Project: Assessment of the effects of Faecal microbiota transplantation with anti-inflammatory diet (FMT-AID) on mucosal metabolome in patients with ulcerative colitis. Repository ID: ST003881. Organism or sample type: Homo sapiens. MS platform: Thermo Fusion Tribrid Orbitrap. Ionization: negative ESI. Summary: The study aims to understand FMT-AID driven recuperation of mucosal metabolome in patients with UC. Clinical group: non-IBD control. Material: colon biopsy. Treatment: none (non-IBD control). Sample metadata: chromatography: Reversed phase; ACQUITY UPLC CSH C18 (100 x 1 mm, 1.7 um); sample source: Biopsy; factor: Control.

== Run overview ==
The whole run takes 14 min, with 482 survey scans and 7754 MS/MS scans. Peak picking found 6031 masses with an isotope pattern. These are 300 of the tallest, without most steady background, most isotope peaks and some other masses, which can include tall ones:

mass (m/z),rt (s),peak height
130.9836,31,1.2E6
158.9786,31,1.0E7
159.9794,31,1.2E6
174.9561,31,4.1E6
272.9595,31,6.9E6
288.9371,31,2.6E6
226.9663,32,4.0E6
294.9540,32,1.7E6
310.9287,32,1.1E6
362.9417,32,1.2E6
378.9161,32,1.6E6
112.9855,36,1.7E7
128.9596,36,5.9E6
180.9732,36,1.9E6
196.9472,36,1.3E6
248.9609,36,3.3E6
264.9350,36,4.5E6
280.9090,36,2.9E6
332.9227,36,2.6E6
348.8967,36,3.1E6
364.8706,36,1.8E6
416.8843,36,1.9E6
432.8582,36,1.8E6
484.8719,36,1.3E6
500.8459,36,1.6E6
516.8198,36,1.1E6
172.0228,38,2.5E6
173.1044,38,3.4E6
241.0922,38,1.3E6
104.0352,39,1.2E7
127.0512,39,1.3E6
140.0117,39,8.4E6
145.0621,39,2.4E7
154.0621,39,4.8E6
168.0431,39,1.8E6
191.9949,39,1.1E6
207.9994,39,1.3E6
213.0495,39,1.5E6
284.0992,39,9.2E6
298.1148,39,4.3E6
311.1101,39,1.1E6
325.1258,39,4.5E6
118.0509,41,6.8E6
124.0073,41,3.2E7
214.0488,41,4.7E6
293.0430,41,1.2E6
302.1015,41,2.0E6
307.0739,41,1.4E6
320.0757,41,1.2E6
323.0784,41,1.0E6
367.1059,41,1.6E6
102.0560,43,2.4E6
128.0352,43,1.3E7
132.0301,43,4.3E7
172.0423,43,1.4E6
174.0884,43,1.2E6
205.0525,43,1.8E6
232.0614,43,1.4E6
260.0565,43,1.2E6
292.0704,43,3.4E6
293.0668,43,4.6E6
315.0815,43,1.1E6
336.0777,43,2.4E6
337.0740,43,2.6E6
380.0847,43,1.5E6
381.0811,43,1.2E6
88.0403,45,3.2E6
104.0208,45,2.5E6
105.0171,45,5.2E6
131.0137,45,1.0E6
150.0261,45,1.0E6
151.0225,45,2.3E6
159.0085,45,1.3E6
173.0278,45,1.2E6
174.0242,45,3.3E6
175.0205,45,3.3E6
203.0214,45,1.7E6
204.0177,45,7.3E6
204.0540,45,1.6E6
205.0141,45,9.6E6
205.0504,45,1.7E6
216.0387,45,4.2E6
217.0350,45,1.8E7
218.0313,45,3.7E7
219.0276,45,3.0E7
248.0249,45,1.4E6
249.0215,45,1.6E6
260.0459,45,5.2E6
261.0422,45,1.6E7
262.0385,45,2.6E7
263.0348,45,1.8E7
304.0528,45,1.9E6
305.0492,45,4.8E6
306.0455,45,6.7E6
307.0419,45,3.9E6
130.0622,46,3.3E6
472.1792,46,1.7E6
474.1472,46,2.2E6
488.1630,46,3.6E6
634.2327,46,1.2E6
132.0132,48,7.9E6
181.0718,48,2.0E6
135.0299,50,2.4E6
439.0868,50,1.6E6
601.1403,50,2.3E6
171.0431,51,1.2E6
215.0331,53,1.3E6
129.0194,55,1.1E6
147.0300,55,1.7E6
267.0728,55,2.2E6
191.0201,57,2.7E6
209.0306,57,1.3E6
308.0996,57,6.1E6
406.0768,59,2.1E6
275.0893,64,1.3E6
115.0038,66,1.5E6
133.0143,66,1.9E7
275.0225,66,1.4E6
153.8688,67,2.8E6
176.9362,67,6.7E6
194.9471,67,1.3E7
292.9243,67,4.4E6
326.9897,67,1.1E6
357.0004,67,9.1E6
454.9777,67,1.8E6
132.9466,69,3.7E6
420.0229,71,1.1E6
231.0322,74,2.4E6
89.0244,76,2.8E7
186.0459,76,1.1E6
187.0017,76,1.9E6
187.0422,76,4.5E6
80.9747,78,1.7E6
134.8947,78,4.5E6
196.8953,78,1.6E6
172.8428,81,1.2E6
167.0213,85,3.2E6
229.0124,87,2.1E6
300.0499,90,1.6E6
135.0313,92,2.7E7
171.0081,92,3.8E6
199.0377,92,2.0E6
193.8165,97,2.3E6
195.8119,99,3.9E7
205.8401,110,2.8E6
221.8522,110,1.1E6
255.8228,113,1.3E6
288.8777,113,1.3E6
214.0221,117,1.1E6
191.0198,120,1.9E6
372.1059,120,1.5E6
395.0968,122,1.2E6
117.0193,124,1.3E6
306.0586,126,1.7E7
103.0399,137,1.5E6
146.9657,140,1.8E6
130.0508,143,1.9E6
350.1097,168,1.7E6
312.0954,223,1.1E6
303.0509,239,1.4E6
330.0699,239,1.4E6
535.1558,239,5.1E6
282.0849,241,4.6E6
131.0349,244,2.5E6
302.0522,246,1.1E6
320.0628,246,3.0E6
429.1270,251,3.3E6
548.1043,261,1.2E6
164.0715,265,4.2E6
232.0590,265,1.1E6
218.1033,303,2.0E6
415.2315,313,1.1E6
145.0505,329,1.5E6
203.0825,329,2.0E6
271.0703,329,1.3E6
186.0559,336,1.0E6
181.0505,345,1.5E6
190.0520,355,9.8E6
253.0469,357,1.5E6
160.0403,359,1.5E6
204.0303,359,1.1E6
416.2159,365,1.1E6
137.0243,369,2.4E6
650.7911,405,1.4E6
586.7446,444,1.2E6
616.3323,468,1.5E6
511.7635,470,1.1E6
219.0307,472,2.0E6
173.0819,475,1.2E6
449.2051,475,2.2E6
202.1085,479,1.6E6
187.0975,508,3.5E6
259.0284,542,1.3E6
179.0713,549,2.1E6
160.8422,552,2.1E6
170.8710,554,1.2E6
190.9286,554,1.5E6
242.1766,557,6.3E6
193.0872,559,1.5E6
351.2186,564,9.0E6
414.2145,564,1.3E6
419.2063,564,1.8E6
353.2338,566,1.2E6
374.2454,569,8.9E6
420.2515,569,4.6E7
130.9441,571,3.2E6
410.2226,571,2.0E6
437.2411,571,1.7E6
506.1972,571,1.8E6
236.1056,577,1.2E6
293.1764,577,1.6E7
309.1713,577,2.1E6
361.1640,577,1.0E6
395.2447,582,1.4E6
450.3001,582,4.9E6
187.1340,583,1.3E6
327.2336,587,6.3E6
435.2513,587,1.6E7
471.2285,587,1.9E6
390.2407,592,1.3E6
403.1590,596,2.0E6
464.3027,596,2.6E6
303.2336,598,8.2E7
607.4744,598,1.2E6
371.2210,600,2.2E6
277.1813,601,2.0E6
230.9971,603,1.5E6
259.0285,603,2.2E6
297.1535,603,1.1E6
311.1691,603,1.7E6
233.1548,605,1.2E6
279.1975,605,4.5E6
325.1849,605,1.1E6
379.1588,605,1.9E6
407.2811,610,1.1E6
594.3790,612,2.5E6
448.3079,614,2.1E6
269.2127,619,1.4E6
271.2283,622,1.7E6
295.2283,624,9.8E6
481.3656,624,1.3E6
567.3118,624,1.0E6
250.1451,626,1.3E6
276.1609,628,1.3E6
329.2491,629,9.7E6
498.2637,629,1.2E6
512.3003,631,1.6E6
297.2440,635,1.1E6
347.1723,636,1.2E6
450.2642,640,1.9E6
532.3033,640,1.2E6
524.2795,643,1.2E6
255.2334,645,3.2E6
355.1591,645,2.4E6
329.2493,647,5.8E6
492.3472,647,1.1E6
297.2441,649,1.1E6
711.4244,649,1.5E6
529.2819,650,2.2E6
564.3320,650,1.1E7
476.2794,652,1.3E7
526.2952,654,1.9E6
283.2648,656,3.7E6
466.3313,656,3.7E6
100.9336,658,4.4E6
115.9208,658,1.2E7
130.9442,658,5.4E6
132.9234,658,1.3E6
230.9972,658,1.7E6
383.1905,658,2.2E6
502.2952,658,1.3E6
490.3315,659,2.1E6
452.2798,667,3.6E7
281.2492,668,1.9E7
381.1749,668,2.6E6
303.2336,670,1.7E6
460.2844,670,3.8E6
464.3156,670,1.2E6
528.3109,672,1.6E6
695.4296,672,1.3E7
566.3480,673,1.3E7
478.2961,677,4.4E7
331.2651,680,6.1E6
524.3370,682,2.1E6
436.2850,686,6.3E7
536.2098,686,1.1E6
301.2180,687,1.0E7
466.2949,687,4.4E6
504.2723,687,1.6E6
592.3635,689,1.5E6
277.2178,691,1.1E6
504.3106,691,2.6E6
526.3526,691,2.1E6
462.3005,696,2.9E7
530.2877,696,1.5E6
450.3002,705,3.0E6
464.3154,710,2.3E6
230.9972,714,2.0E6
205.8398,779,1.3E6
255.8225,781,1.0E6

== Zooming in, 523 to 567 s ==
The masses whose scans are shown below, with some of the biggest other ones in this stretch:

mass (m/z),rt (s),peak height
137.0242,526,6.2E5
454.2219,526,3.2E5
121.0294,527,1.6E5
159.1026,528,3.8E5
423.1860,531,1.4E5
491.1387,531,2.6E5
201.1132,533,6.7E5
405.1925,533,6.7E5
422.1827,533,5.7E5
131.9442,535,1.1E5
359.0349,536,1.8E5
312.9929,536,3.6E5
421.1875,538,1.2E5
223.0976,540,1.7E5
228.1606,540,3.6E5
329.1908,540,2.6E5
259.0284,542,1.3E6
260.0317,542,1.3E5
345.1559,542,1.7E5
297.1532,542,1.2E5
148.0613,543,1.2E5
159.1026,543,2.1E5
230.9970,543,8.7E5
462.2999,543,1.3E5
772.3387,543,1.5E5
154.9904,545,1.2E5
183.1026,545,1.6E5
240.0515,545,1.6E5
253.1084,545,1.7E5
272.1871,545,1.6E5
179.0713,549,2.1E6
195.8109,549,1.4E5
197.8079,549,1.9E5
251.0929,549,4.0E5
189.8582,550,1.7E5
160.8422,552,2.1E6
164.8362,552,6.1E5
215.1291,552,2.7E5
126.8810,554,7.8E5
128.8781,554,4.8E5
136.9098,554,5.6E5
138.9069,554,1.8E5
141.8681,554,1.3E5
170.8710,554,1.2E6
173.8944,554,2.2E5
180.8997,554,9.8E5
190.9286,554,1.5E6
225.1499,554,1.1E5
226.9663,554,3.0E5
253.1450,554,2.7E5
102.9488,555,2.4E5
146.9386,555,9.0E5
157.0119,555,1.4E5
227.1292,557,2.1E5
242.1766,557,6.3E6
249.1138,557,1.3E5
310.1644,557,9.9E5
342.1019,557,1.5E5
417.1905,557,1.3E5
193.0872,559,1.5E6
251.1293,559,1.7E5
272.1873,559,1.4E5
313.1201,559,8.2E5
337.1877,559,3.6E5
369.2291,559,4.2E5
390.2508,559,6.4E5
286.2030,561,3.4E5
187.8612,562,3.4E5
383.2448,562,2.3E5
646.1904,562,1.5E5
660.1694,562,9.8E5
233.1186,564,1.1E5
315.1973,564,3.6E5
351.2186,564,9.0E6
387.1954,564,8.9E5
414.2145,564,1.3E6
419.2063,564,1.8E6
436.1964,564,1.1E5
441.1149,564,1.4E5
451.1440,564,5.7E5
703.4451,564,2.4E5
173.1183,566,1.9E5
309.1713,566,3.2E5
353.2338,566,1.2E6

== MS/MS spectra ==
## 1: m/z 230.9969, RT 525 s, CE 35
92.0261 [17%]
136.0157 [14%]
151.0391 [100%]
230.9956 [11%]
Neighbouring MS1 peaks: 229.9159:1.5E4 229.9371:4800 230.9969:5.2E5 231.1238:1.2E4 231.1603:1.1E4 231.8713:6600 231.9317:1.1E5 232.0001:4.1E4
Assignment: Ion C8H7O6S-, likely [M-H]- of C8H8O6S; structure open. Estimated probability 1.00.
Possible structures for C8H8O6S [M-H]- (probability):
- methyl-4-hydroxybenzoate O-sulfate, COC(=O)c1ccc(OS(=O)(=O)O)cc1 49%
- Vanillin-4-sulfate, COc1cc(C=O)ccc1OS(=O)(=O)O 4%
- COC(=O)c1cccc(OS(=O)(=O)O)c1 (in silico) 3%
- not listed 44%
Annotated peaks:
- m/z 92.0261 C6H4O-•
- m/z 136.0157 C7H4O3-•
- m/z 151.0391 C8H7O3- (SO3 lost)
- m/z 230.9956 C8H7O6S- precursor

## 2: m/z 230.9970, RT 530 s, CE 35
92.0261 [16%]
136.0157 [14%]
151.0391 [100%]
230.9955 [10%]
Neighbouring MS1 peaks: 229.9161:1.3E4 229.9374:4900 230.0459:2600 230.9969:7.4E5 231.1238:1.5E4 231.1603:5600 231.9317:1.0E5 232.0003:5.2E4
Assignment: Ion C8H7O6S-, likely [M-H]- of C8H8O6S; structure open. Estimated probability 1.00.
Possible structures for C8H8O6S [M-H]- (probability):
- methyl-4-hydroxybenzoate O-sulfate, COC(=O)c1ccc(OS(=O)(=O)O)cc1 49%
- Vanillin-4-sulfate, COc1cc(C=O)ccc1OS(=O)(=O)O 4%
- COC(=O)c1cccc(OS(=O)(=O)O)c1 (in silico) 3%
- not listed 44%
Annotated peaks:
- m/z 92.0261 C6H4O-•
- m/z 136.0157 C7H4O3-•
- m/z 151.0391 C8H7O3- (SO3 lost)
- m/z 230.9955 C8H7O6S- precursor

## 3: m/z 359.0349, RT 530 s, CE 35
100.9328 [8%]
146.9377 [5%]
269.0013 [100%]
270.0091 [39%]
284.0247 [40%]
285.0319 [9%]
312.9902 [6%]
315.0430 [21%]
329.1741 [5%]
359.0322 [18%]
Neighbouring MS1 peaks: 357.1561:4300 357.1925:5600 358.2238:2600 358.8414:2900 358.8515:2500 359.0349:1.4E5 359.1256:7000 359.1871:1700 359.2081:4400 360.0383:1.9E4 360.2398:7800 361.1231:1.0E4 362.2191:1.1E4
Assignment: Mass differences fit CO2 to 315.0430. Tentative formulas, best first: C16H11N2O6S- 0.62. If right, neutral C16H12N2O6S, [M-H]-. Under C16H11N2O6S-: fragments: 315.0430 C15H11N2O4S-, 285.0319 C14H9N2O3S-. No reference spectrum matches.

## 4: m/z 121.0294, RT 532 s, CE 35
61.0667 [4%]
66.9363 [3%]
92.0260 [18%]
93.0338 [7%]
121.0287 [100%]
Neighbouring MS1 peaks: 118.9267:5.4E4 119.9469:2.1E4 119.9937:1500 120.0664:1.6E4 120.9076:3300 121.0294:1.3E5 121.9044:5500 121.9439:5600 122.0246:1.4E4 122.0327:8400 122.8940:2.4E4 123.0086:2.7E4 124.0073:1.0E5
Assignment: Ion C7H5O2-, likely [M-H]- of C7H6O2; structure open. Estimated probability 0.98.
Possible structures for C7H6O2 [M-H]- (probability):
- 4-hydroxybenzaldehyde, O=Cc1ccc(O)cc1 48%
- 3-Hydroxybenzaldehyde, O=Cc1cccc(O)c1 19%
- 2-Hydroxybenzaldehyde, O=Cc1ccccc1O 5%
- not listed 28%
Annotated peaks:
- m/z 92.0260 C6H4O-•
- m/z 93.0338 C6H5O- (CO lost)
- m/z 121.0287 C7H5O2- precursor

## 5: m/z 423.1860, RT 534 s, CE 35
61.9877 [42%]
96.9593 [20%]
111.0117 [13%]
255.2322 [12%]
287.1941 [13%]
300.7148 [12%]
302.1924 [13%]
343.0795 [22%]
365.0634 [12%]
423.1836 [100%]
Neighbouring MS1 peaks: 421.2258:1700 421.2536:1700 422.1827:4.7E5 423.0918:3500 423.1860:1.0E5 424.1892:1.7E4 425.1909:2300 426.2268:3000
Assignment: Best ion formula, uncertain: C21H28NO8-. The selected precursor is its M+1 isotope peak.

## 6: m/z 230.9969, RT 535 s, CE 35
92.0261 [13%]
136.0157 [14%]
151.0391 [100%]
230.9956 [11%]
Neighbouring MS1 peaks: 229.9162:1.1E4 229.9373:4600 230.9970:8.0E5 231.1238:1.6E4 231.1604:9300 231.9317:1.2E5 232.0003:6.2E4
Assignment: Ion C8H7O6S-, likely [M-H]- of C8H8O6S; structure open. Estimated probability 1.00.
Possible structures for C8H8O6S [M-H]- (probability):
- methyl-4-hydroxybenzoate O-sulfate, COC(=O)c1ccc(OS(=O)(=O)O)cc1 49%
- Vanillin-4-sulfate, COc1cc(C=O)ccc1OS(=O)(=O)O 4%
- COC(=O)c1cccc(OS(=O)(=O)O)c1 (in silico) 3%
- not listed 44%
Annotated peaks:
- m/z 92.0261 C6H4O-•
- m/z 136.0157 C7H4O3-•
- m/z 151.0391 C8H7O3- (SO3 lost)
- m/z 230.9956 C8H7O6S- precursor

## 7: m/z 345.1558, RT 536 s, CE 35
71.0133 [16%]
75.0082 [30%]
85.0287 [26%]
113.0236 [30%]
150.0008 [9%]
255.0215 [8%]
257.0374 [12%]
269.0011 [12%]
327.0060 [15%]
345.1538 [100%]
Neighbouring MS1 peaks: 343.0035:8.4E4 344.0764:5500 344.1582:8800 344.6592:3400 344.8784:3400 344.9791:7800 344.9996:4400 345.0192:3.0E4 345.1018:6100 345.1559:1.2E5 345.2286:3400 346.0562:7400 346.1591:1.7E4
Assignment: Ion C16H25O8-, likely [M-H]- of C16H26O8; structure open. Estimated probability 0.94.
Annotated peaks:
- m/z 71.0133 C3H3O2-
- m/z 75.0082 C2H3O3-
- m/z 85.0287 C4H5O2-
- m/z 113.0236 C5H5O3-
- m/z 345.1538 C16H25O8- precursor

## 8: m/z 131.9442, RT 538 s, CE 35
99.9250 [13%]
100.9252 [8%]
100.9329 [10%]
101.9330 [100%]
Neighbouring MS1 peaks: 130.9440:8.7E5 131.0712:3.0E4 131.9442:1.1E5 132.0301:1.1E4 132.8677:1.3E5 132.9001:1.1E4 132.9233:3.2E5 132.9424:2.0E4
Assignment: Likely inorganic or metal-containing ion. Estimated probability 0.80.

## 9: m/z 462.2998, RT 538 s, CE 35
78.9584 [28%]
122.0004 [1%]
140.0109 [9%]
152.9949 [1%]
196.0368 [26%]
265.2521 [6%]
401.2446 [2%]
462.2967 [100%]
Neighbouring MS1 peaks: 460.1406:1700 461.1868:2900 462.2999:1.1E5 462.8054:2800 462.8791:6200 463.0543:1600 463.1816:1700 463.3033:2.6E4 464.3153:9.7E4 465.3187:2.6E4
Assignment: The ion is C23H45NO6P-. Estimated probability 1.00. Likely class: Glycerophospholipids.
Annotated peaks:
- m/z 78.9584 O3P-
- m/z 122.0004 C2H5NO3P-
- m/z 140.0109 C2H7NO4P-
- m/z 152.9949 C3H6O5P-
- m/z 196.0368 C5H11NO5P-
- m/z 265.2521 C18H33O-
- m/z 401.2446 C21H38O5P- (C2H7NO lost)
- m/z 462.2967 C23H45NO6P- precursor

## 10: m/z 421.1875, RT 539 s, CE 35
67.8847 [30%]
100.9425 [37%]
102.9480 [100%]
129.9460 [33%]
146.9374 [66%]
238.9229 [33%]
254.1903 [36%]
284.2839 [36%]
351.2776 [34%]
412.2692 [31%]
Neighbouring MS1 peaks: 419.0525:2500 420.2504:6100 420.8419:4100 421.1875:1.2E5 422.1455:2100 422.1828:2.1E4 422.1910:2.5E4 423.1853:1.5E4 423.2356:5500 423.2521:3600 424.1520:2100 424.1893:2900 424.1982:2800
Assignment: Best ion formula, uncertain: C22H29O8-. This ion alone may not settle the call. Much of the strong signal is not assigned to this ion.

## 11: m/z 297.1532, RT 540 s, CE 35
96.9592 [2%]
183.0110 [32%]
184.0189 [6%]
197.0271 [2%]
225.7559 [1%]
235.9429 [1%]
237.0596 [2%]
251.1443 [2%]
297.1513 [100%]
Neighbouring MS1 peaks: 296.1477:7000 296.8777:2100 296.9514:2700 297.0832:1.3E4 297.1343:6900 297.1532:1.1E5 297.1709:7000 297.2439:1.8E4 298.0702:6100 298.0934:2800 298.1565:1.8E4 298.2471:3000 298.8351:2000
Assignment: Ion C16H25O3S-, likely [M-H]- of C16H26O3S; structure open. Estimated probability 0.97. Likely class: Benzene and substituted derivatives.
Possible structures for C16H26O3S [M-H]- (probability):
- 4-decan-3-ylbenzenesulfonic acid, CCCCCCCC(CC)c1ccc(S(=O)(=O)O)cc1 18%
- 4-decan-2-ylbenzenesulfonic acid, CCCCCCCCC(C)c1ccc(S(=O)(=O)O)cc1 7%
- 4-decylbenzenesulfonic acid, CCCCCCCCCCc1ccc(S(=O)(=O)O)cc1 5%
- 4-decan-5-ylbenzenesulfonic acid, CCCCCC(CCCC)c1ccc(S(=O)(=O)O)cc1 4%
- C10-LAS, CCCCCCC(CCC)c1ccc(S(=O)(=O)O)cc1 4%
- not listed 62%
Annotated peaks:
- m/z 183.0110 C8H7O3S-
- m/z 184.0189 C8H8O3S-•
- m/z 197.0271 C9H9O3S-
- m/z 297.1513 C16H25O3S- precursor

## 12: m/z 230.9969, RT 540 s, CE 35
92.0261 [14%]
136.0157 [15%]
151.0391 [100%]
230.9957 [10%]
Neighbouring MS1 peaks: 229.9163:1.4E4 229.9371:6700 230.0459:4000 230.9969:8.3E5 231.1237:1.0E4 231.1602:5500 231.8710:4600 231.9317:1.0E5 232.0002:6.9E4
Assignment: Ion C8H7O6S-, likely [M-H]- of C8H8O6S; structure open. Estimated probability 1.00.
Possible structures for C8H8O6S [M-H]- (probability):
- methyl-4-hydroxybenzoate O-sulfate, COC(=O)c1ccc(OS(=O)(=O)O)cc1 49%
- Vanillin-4-sulfate, COc1cc(C=O)ccc1OS(=O)(=O)O 4%
- COC(=O)c1cccc(OS(=O)(=O)O)c1 (in silico) 3%
- not listed 44%
Annotated peaks:
- m/z 92.0261 C6H4O-•
- m/z 136.0157 C7H4O3-•
- m/z 151.0391 C8H7O3- (SO3 lost)
- m/z 230.9957 C8H7O6S- precursor

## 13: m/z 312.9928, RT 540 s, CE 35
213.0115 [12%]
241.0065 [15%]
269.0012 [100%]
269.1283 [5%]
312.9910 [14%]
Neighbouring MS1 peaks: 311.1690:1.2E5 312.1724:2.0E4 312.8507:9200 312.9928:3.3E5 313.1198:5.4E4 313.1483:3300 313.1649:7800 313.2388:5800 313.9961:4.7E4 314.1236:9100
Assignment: Ion C14H5N2O5S-, likely [M-H]- of C14H6N2O5S; structure open. Estimated probability 0.72.

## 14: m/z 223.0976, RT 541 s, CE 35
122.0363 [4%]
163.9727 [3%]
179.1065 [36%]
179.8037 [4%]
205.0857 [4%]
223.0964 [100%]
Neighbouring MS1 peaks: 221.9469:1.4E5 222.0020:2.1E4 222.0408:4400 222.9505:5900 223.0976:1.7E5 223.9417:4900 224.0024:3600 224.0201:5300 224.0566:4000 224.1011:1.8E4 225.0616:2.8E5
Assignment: Ion C12H15O4-, likely [M-H]- of C12H16O4; structure open. Estimated probability 0.99.
Annotated peaks:
- m/z 122.0363 C7H6O2-•
- m/z 179.1065 C11H15O2- (CO2 lost)
- m/z 205.0857 C12H13O3- (H2O lost)
- m/z 223.0964 C12H15O4- precursor

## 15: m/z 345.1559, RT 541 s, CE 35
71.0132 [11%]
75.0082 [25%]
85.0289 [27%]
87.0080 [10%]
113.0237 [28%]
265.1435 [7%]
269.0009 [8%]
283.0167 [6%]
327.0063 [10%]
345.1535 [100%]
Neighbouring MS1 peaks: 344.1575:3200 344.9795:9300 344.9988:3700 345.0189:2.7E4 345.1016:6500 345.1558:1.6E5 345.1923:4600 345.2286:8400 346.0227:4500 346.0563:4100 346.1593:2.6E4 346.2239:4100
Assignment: Ion C16H25O8-, likely [M-H]- of C16H26O8; structure open. Estimated probability 0.93.
Annotated peaks:
- m/z 71.0132 C3H3O2-
- m/z 75.0082 C2H3O3-
- m/z 85.0289 C4H5O2-
- m/z 87.0080 C3H3O3-
- m/z 113.0237 C5H5O3-
- m/z 265.1435 C15H21O4- (CH4O4 lost)
- m/z 345.1535 C16H25O8- precursor

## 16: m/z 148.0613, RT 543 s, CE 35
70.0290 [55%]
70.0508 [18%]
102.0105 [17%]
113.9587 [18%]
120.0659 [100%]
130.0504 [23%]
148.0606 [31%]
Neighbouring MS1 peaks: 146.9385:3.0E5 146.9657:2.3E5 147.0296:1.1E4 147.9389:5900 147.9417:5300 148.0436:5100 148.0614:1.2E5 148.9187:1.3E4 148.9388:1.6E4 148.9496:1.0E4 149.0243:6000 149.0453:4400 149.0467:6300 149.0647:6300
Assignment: Best ion formula, uncertain: C5H10NO4-. Estimated probability 0.78.
Possible structures for C5H11NO4 [M-H]- (probability):
- N-[1,3-dihydroxy-2-(hydroxymethyl)propan-2-yl]formamide, O=CNC(CO)(CO)CO 36%
- N-(2,3,4-trihydroxybutyl)formamide, O=CNCC(O)C(O)CO 10%
- N-(1,3,4-trihydroxybutan-2-yl)formamide, O=CNC(CO)C(O)CO 4%
- not listed 50%
Annotated peaks:
- m/z 70.0290 C3H4NO- (C2H6O3 lost)
- m/z 120.0659 C4H10NO3- (CO lost)
- m/z 130.0504 C5H8NO3- (H2O lost)
- m/z 148.0606 C5H10NO4- precursor

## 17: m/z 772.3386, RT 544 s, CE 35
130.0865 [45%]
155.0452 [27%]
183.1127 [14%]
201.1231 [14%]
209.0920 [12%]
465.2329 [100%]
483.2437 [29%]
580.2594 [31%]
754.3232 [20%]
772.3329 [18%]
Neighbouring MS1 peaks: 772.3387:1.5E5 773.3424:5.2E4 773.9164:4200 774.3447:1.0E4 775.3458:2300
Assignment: Ion C32H50N7O15-, likely [M-H]- of C32H51N7O15; structure open. Estimated probability 0.77.
Annotated peaks:
- m/z 130.0865 C6H12NO2-
- m/z 155.0452 C6H7N2O3-
- m/z 183.1127 C9H15N2O2-
- m/z 201.1231 C9H17N2O3-
- m/z 209.0920 C10H13N2O3-
- m/z 754.3232 C32H48N7O14- (H2O lost)
- m/z 772.3329 C32H50N7O15- precursor

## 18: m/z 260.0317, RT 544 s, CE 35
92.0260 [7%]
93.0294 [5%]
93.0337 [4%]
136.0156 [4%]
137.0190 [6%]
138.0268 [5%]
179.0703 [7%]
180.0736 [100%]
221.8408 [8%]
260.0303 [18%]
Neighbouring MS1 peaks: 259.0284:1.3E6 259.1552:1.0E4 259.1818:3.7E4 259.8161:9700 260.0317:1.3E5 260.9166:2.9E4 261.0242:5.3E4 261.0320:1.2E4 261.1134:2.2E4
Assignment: The ion is C10H11O6S-. The selected precursor is its M+1 isotope peak.

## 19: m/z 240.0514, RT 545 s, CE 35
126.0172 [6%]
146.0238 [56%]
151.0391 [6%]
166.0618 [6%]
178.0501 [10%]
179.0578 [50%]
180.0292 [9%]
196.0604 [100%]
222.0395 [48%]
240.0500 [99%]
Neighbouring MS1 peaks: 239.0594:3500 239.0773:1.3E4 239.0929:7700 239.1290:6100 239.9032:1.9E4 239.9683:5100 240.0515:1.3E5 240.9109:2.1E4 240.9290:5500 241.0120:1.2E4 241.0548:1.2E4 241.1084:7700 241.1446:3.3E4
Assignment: The ion is C10H10NO6-. Estimated probability 0.99.
Annotated peaks:
- m/z 151.0391 C8H7O3- (C2H3NO3 lost)
- m/z 178.0501 C9H8NO3- (CH2O3 lost)
- m/z 179.0578 C9H9NO3-•
- m/z 180.0292 C8H6NO4- (C2H4O2 lost)
- m/z 196.0604 C9H10NO4- (CO2 lost)
- m/z 222.0395 C10H8NO5- (H2O lost)
- m/z 240.0500 C10H10NO6- precursor

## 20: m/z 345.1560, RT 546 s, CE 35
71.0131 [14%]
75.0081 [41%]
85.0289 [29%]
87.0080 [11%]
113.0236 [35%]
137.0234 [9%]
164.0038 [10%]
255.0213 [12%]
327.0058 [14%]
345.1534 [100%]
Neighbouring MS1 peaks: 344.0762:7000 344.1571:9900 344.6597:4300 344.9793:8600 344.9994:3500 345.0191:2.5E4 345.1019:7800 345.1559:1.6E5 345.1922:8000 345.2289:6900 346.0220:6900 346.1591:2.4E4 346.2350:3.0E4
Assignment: Ion C16H25O8-, likely [M-H]- of C16H26O8; structure open. Estimated probability 0.94.
Annotated peaks:
- m/z 71.0131 C3H3O2-
- m/z 75.0081 C2H3O3-
- m/z 85.0289 C4H5O2-
- m/z 87.0080 C3H3O3-
- m/z 113.0236 C5H5O3-
- m/z 137.0234 C7H5O3-
- m/z 345.1534 C16H25O8- precursor

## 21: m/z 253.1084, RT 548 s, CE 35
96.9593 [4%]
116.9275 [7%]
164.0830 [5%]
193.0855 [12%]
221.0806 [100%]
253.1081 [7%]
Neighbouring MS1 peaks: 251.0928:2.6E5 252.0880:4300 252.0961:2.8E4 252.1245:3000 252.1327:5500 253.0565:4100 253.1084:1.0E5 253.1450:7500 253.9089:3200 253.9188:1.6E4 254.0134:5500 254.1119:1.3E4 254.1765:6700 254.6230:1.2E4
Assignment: The ion is C13H17O5-. Estimated probability 0.99.
Annotated peaks:
- m/z 193.0855 C11H13O3- (C2H4O2 lost)
- m/z 221.0806 C12H13O4- (CH4O lost)
- m/z 253.1081 C13H17O5- precursor

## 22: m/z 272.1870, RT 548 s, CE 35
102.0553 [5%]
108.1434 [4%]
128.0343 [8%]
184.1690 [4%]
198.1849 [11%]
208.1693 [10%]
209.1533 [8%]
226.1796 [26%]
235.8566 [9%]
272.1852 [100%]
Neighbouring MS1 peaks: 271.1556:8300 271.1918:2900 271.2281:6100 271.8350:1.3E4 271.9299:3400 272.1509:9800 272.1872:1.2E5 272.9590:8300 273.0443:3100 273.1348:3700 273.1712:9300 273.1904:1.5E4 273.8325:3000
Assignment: The ion is C14H26NO4-. Estimated probability 0.99.
Annotated peaks:
- m/z 102.0553 C4H8NO2-
- m/z 128.0343 C5H6NO3-
- m/z 184.1690 C11H22NO- (C3H4O3 lost)
- m/z 198.1849 C12H24NO- (C2H2O3 lost)
- m/z 208.1693 C13H22NO- (CH2O2 + H2O lost)
- m/z 209.1533 C13H21O2- (CH5NO2 lost)
- m/z 226.1796 C13H24NO2- (CH2O2 lost)
- m/z 272.1852 C14H26NO4- precursor

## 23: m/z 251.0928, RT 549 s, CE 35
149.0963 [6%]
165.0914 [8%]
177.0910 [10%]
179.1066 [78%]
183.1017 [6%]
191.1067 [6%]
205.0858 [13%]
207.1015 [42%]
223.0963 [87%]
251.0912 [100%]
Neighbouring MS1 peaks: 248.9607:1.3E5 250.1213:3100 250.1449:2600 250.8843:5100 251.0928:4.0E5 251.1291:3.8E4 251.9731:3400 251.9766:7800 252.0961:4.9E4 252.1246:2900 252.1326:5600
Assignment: The ion is C13H15O5-. Estimated probability 0.99.
Annotated peaks:
- m/z 149.0963 C10H13O-
- m/z 165.0914 C10H13O2- (C3H2O3 lost)
- m/z 177.0910 C11H13O2- (C2H2O3 lost)
- m/z 179.1066 C11H15O2- (C2O3 lost)
- m/z 205.0858 C12H13O3- (CH2O2 lost)
- m/z 207.1015 C12H15O3- (CO2 lost)
- m/z 223.0963 C12H15O4- (CO lost)
- m/z 251.0912 C13H15O5- precursor

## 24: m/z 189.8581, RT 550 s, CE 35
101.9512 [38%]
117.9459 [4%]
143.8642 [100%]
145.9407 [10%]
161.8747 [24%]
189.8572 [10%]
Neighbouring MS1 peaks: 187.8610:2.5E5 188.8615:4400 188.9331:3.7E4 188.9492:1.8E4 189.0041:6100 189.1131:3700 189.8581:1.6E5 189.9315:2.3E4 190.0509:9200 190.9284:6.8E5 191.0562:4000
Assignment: Likely inorganic or metal-containing ion. Estimated probability 0.80.

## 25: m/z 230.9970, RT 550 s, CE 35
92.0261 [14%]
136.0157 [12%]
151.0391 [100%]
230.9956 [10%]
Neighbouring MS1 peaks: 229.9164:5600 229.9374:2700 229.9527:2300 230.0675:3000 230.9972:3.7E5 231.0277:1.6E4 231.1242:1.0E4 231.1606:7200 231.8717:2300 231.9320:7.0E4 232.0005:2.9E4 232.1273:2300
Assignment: Ion C8H7O6S-, likely [M-H]- of C8H8O6S; structure open. Estimated probability 1.00.
Possible structures for C8H8O6S [M-H]- (probability):
- methyl-4-hydroxybenzoate O-sulfate, COC(=O)c1ccc(OS(=O)(=O)O)cc1 49%
- Vanillin-4-sulfate, COc1cc(C=O)ccc1OS(=O)(=O)O 4%
- COC(=O)c1cccc(OS(=O)(=O)O)c1 (in silico) 3%
- not listed 44%
Annotated peaks:
- m/z 92.0261 C6H4O-•
- m/z 136.0157 C7H4O3-•
- m/z 151.0391 C8H7O3- (SO3 lost)
- m/z 230.9956 C8H7O6S- precursor

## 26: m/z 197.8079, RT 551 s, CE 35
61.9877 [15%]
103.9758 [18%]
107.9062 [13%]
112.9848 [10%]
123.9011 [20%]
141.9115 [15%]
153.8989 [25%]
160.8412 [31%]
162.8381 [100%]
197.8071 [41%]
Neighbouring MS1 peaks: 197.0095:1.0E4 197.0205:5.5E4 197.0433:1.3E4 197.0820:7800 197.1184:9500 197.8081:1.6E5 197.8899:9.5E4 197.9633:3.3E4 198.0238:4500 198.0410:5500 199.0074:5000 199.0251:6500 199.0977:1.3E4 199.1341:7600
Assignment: Likely inorganic or metal-containing ion. This scan alone may not settle the call. Estimated probability 0.76. The spectrum may be mixed.

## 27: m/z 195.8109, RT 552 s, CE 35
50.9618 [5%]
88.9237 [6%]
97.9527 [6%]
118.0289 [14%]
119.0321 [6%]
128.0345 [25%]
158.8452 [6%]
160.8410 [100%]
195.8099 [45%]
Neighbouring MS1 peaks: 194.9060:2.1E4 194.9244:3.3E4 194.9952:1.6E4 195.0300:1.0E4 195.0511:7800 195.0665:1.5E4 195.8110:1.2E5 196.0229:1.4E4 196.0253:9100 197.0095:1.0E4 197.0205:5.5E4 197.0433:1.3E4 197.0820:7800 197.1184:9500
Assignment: Likely inorganic or metal-containing ion. Estimated probability 0.80.

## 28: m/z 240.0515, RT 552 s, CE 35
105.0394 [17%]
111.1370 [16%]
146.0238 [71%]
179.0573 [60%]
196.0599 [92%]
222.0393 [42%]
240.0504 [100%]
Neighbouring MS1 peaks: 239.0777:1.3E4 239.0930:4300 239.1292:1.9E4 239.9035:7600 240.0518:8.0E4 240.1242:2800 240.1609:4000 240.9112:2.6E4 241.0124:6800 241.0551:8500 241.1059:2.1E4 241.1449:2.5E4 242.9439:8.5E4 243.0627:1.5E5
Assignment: The ion is C10H10NO6-. Estimated probability 0.99.
Annotated peaks:
- m/z 179.0573 C9H9NO3-•
- m/z 196.0599 C9H10NO4- (CO2 lost)
- m/z 222.0393 C10H8NO5- (H2O lost)
- m/z 240.0504 C10H10NO6- precursor

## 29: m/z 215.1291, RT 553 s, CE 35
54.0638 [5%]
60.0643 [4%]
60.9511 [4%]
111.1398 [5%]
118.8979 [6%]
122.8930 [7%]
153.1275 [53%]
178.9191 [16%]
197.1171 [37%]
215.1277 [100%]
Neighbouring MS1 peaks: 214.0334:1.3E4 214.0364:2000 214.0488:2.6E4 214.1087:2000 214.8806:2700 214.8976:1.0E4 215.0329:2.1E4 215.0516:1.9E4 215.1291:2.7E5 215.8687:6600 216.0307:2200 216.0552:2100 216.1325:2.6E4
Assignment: Ion C11H19O4-, likely [M-H]- of C11H20O4; structure open. Estimated probability 0.98. Likely class: Fatty Acyls.
Annotated peaks:
- m/z 153.1275 C10H17O- (CH2O3 lost)
- m/z 197.1171 C11H17O3- (H2O lost)
- m/z 215.1277 C11H19O4- precursor

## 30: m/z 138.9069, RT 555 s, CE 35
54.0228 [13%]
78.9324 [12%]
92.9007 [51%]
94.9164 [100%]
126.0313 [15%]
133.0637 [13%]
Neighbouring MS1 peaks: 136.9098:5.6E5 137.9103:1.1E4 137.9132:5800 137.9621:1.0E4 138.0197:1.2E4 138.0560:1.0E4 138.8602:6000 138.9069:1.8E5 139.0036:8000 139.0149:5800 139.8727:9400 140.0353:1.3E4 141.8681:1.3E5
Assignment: Likely inorganic or metal-containing ion. Estimated probability 0.65.

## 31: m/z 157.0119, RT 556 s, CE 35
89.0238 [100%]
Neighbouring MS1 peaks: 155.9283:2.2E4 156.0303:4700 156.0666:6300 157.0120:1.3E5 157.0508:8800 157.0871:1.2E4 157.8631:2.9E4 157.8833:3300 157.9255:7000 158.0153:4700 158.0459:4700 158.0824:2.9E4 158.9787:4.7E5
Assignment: Best ion formula, uncertain: C4H6NaO5-. This ion alone may not settle the call. Estimated probability 0.62.
Annotated peaks:
- m/z 89.0238 C3H5O3- (CHNaO2 lost)

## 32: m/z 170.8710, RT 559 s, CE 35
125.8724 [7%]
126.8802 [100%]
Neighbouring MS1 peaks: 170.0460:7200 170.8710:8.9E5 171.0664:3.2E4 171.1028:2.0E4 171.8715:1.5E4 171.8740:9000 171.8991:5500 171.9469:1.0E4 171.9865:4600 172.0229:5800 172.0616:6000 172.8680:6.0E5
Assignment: Likely inorganic or metal-containing ion. This scan alone may not settle the call. Estimated probability 0.78.

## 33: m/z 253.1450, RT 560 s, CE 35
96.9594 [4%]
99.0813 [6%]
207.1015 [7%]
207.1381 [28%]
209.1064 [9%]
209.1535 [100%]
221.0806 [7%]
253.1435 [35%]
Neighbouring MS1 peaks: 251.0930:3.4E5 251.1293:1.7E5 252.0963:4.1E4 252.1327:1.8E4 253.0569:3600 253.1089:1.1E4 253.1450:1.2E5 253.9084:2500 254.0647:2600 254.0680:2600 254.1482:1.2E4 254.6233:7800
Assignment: The ion is C14H21O4-. Estimated probability 1.00.
Annotated peaks:
- m/z 99.0813 C6H11O-
- m/z 207.1015 C12H15O3- (C2H6O lost)
- m/z 207.1381 C13H19O2- (CH2O2 lost)
- m/z 209.1535 C13H21O2- (CO2 lost)
- m/z 253.1435 C14H21O4- precursor

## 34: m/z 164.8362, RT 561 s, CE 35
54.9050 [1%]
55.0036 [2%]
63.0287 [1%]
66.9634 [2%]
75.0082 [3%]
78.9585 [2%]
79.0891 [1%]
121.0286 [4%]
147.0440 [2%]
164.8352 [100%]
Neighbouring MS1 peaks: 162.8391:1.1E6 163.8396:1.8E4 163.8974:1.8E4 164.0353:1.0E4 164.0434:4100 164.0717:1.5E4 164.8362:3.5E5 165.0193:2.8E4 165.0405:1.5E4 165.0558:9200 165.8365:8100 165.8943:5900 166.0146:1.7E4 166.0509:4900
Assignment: Likely inorganic or metal-containing ion. This scan alone may not settle the call. Estimated probability 0.78.

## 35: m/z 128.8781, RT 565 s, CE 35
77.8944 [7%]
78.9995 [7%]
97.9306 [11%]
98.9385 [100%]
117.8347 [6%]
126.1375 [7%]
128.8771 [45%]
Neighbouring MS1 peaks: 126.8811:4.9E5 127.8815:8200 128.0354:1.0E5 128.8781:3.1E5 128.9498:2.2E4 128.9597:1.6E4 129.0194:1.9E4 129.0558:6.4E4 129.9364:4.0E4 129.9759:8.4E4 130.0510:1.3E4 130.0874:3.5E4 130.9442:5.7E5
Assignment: Likely inorganic or metal-containing ion. Estimated probability 0.65.

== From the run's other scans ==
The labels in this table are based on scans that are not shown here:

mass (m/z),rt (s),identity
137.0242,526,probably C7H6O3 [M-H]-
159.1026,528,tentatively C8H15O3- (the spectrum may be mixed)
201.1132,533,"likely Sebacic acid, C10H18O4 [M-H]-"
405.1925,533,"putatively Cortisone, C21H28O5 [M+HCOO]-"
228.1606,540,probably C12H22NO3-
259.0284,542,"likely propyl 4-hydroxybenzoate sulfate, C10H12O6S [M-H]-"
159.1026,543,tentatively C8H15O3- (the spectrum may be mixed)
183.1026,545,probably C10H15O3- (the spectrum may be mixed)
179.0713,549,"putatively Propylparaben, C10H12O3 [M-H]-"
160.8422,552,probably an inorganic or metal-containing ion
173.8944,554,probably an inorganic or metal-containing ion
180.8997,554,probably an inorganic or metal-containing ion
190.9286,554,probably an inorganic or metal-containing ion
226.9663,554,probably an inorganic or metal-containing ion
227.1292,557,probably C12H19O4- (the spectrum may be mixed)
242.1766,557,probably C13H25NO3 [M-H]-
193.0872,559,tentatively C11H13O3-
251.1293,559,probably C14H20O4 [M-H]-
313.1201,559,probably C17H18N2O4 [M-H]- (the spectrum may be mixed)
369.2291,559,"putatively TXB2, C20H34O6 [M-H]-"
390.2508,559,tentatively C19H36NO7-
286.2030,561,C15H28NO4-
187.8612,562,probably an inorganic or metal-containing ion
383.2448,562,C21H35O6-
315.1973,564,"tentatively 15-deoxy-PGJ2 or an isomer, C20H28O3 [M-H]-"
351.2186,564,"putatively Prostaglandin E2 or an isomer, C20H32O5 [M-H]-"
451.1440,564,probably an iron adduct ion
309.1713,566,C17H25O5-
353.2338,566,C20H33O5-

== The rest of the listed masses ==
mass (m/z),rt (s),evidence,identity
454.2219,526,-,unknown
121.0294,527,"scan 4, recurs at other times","probably C7H6O2 [M-H]- (perhaps background, or a peak's tail)"
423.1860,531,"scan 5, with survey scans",probably an isotope peak of 422.1827
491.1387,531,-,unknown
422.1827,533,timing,probably [M+NO3]- of the molecule that gives 405.1925 (putatively Cortisone)
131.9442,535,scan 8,probably an inorganic or metal-containing ion
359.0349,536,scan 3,unknown
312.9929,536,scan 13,probably C14H6N2O5S [M-H]-
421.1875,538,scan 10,tentatively C22H29O8- (the spectrum may be mixed)
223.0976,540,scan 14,probably C12H16O4 [M-H]-
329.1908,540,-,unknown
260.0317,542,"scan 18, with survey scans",probably an isotope peak of 259.0284
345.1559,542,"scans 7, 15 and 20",probably C16H26O8 [M-H]-
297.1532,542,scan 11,probably C16H26O3S [M-H]-
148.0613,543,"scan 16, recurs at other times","tentatively C5H10NO4- (perhaps background, or a peak's tail)"
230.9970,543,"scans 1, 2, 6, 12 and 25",probably C8H8O6S [M-H]-
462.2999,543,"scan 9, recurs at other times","C23H45NO6P- (perhaps background, or a peak's tail)"
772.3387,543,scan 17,probably C32H51N7O15 [M-H]-
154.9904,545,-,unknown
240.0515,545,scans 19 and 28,C10H10NO6-
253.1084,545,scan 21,C13H17O5-
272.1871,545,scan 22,C14H26NO4-
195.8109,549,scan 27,probably an inorganic or metal-containing ion
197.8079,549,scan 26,probably an inorganic or metal-containing ion
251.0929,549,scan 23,C13H15O5-
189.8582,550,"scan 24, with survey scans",probably an isotope peak of 187.8611
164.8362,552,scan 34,probably an inorganic or metal-containing ion
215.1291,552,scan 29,probably C11H20O4 [M-H]-
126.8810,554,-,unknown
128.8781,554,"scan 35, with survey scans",probably an isotope peak of 126.8810
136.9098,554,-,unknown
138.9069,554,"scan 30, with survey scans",probably an isotope peak of 136.9098
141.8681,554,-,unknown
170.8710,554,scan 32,probably an inorganic or metal-containing ion
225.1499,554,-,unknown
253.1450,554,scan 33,C14H21O4-
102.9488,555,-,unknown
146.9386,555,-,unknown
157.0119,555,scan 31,tentatively C4H6NaO5-
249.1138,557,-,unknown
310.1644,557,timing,probably [M-H+HCOONa]- of the molecule that gives 242.1766 (C13H25NO3)
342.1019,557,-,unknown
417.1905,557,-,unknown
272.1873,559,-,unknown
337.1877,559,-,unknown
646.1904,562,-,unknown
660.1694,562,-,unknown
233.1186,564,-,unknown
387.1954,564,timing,probably [M+Cl]- of the molecule that gives 351.2186 (putatively Prostaglandin E2 or an isomer)
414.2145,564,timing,probably [M+NO3]- of the molecule that gives 351.2186 (putatively Prostaglandin E2 or an isomer)
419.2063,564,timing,probably [M-H+HCOONa]- of the molecule that gives 351.2186 (putatively Prostaglandin E2 or an isomer)
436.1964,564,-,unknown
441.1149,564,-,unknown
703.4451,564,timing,probably [2M-H]- of the molecule that gives 351.2186 (putatively Prostaglandin E2 or an isomer)
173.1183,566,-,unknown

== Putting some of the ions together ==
- At 533 s, 2 masses probably come from one molecule, putatively Cortisone (C21H28O5): 405.1925 [M+HCOO]- and 422.1827 [M+NO3]-.
- At 557 s, 2 masses probably come from one molecule, C13H25NO3: 242.1766 [M-H]- and 310.1644 [M-H+HCOONa]-.
- At 564 s, 5 masses probably come from one molecule, putatively Prostaglandin E2 or an isomer (C20H32O5): 351.2186 [M-H]-, 387.1954 [M+Cl]-, 414.2145 [M+NO3]-, 419.2063 [M-H+HCOONa]- and 703.4451 [2M-H]-.